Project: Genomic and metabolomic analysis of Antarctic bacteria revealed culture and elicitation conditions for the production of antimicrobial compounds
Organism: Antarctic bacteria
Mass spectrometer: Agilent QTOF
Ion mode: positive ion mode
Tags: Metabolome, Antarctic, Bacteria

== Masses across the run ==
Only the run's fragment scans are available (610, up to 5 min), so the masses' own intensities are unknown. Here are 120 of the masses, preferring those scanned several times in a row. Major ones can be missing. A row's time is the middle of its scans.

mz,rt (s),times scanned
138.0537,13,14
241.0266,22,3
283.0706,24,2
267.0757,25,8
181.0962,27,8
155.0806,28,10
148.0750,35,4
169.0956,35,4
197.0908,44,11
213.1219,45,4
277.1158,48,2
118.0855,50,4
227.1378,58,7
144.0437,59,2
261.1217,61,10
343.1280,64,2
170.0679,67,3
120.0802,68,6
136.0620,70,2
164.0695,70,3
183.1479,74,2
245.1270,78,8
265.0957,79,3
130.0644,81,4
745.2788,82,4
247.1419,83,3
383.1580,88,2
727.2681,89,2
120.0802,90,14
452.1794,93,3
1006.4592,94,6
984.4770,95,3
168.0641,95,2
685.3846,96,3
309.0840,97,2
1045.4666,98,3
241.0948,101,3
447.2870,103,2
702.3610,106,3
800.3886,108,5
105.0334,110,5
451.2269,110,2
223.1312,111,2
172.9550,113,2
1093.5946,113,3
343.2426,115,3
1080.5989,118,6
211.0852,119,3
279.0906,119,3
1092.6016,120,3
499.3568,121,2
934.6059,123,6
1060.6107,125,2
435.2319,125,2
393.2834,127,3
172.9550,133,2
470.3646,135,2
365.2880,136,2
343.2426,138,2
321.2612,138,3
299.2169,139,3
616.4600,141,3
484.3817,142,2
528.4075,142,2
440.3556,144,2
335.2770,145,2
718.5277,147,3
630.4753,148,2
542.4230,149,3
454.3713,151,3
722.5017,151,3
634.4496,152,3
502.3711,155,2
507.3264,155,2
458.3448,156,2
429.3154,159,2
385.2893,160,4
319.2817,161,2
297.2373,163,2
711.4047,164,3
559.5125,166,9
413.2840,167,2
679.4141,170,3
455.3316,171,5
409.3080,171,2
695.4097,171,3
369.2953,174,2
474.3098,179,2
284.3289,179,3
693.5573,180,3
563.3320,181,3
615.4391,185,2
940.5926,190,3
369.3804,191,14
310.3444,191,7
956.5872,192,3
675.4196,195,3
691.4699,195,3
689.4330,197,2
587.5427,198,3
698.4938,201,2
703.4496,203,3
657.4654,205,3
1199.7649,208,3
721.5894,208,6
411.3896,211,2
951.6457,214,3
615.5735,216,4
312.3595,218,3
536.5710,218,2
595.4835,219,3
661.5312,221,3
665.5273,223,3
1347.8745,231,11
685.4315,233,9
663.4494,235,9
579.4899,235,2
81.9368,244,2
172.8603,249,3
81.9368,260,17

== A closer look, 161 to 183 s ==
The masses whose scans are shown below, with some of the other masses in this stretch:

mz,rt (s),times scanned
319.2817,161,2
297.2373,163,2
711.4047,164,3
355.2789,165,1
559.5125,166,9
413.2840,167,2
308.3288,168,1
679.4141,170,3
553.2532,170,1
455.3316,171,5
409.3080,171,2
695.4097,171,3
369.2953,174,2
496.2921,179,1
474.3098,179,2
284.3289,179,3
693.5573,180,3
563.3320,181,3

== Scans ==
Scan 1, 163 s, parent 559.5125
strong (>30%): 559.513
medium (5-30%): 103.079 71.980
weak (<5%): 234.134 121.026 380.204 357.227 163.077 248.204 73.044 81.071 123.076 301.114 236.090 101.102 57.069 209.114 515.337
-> Ion formula C34H68N2NaO2+; adduct and structure open. Another ion of the same compound would help confirm this.

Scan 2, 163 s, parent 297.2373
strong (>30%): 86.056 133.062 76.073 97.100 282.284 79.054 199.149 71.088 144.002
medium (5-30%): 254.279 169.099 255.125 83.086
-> Fragments with one fitting formula: 97.100 C7H13+, 83.086 C6H11+, 79.054 C6H7+.

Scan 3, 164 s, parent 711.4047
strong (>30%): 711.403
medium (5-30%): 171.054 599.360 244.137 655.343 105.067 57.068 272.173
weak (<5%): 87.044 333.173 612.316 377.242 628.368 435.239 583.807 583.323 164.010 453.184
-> Neutral losses: C4H8 to 655.343. Fragments with one fitting formula: 87.044 C4H7O2+.

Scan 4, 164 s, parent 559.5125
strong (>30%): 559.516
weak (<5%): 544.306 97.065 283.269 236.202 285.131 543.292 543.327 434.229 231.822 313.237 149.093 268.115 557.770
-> Tentative composition C34H68N2NaO2+. Another ion of the same compound would help confirm this.

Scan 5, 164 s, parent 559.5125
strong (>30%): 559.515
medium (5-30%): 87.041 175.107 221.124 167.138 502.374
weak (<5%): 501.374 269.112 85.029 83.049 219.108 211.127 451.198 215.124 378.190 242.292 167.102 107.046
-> Ion formula C34H68N2NaO2+; adduct and structure open. Another ion of the same compound would help confirm this.

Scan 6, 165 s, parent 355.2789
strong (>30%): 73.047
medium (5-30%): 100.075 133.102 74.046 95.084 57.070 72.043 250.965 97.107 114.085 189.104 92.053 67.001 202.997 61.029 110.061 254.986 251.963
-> Likely siloxane background ion. This scan alone may not settle the call.

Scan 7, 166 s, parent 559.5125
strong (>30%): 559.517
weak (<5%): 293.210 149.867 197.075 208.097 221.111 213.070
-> Ion formula C34H68N2NaO2+; adduct and structure open. Another ion of the same compound would help confirm this.

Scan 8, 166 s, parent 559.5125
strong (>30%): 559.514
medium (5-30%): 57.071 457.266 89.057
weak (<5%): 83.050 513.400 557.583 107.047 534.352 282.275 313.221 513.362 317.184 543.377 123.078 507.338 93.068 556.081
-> Ion formula C34H68N2NaO2+; adduct and structure open. Another ion of the same compound would help confirm this.

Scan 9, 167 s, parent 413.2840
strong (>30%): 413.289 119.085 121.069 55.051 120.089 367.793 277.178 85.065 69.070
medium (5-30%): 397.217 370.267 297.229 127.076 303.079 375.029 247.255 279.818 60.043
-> Fragments with one fitting formula: 127.076 C7H11O2+, 69.070 C5H9+, 60.043 C2H6NO+.

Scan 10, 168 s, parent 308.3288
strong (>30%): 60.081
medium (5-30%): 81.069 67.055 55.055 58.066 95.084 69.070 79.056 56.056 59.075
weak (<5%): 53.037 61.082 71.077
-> Tentative composition C21H42N+.
Assigned peaks:
  95.084 C7H11+
  81.069 C6H9+
  69.070 C5H9+
  67.055 C5H7+
  60.081 C3H10N+
  58.066 C3H8N+
  55.055 C4H7+
  53.037 C4H5+

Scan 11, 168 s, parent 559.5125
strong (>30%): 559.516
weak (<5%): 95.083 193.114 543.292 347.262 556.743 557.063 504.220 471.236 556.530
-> Tentative composition C34H68N2NaO2+. Another ion of the same compound would help confirm this.

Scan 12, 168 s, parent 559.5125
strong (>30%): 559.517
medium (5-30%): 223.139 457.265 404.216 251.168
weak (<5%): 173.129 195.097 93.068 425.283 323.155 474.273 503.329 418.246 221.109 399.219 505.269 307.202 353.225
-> Tentative composition C34H68N2NaO2+. Another ion of the same compound would help confirm this.

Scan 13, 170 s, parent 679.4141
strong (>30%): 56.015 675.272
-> Ion formula C39H60NaO8+; adduct and structure open. Another ion of the same compound would help confirm this.

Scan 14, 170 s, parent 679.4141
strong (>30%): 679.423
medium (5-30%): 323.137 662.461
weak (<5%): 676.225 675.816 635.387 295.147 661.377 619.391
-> Tentatively CC(C)(C)c1cc(CCC(=O)OCC(CO)(CO)COC(=O)CCc2cc(C(C)(C)C)c(O)c(C(C)(C)C)c2)cc(C(C)(C)C)c1O (C39H60O8, [M+Na]+). Another ion of the same compound would help confirm this.
Assigned peaks:
  679.423 C39H60NaO8+ precursor
  619.391 C37H56NaO6+ (C2H4O2 lost)

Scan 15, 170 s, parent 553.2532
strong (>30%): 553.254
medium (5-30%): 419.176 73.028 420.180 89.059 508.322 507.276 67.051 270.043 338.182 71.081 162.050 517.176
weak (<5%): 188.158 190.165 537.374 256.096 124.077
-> Fragments with one fitting formula: 124.077 C7H10NO+, 89.059 C4H9O2+, 73.028 C3H5O2+. Possible markers: 89.059 (polyethylene glycol unit).

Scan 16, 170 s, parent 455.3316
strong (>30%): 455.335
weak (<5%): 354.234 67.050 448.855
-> Tentative composition C24H48NaO6+. This scan alone may not settle the call.

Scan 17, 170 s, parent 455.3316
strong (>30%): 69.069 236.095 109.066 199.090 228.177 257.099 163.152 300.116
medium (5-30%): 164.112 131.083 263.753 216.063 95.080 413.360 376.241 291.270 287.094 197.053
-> Tentative composition C24H48NaO6+. This scan alone may not settle the call. Much of the strong signal is not assigned to this ion.

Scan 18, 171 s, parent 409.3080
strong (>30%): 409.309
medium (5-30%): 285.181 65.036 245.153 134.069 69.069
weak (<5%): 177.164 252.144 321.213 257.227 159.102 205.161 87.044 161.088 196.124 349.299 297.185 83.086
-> Fragments with one fitting formula: 87.044 C4H7O2+, 83.086 C6H11+, 69.069 C5H9+.

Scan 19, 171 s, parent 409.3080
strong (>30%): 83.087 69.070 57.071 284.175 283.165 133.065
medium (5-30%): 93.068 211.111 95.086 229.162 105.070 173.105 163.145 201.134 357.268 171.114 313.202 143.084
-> Fragments with one fitting formula: 105.070 C8H9+, 95.086 C7H11+, 83.087 C6H11+, 69.070 C5H9+, 57.071 C4H9+.

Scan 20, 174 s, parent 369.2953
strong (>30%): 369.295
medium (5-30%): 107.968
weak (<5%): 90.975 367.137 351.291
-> Likely siloxane background ion. This scan alone may not settle the call.

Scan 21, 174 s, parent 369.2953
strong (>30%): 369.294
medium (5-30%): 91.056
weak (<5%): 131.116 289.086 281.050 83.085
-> Likely siloxane background ion. This scan alone may not settle the call.

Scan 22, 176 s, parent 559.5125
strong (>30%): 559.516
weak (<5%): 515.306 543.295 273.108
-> Ion formula C34H68N2NaO2+; adduct and structure open. Another ion of the same compound would help confirm this.

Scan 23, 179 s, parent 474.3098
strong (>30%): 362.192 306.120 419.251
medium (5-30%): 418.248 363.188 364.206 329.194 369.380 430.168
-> Tentative composition C28H45NO3P+. This scan alone may not settle the call.

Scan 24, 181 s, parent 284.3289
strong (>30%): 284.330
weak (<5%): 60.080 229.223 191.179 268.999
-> Ion formula C19H42N+; adduct and structure open.
Assigned peaks:
  284.330 C19H42N+ precursor
  60.080 C3H10N+

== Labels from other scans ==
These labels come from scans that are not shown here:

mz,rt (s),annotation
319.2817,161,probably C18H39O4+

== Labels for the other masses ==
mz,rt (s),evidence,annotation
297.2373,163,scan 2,unknown
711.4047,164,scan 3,unknown
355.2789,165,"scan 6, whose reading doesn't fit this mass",unknown
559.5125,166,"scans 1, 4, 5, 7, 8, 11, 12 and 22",probably C34H68N2NaO2+
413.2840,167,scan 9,unknown
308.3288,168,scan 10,tentatively C21H42N+
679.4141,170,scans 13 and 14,"tentatively CC(C)(C)c1cc(CCC(=O)OCC(CO)(CO)COC(=O)CCc2cc(C(C)(C)C)c(O)c(C(C)(C)C)c2)cc(C(C)(C)C)c1O, C39H60O8 [M+Na]+, usually a lab contaminant"
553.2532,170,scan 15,unknown
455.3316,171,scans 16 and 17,tentatively C24H48NaO6+
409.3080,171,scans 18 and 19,unknown
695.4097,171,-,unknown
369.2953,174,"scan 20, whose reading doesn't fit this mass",unknown
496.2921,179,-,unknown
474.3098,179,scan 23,tentatively C28H45NO3P+
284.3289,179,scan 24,C19H42N+
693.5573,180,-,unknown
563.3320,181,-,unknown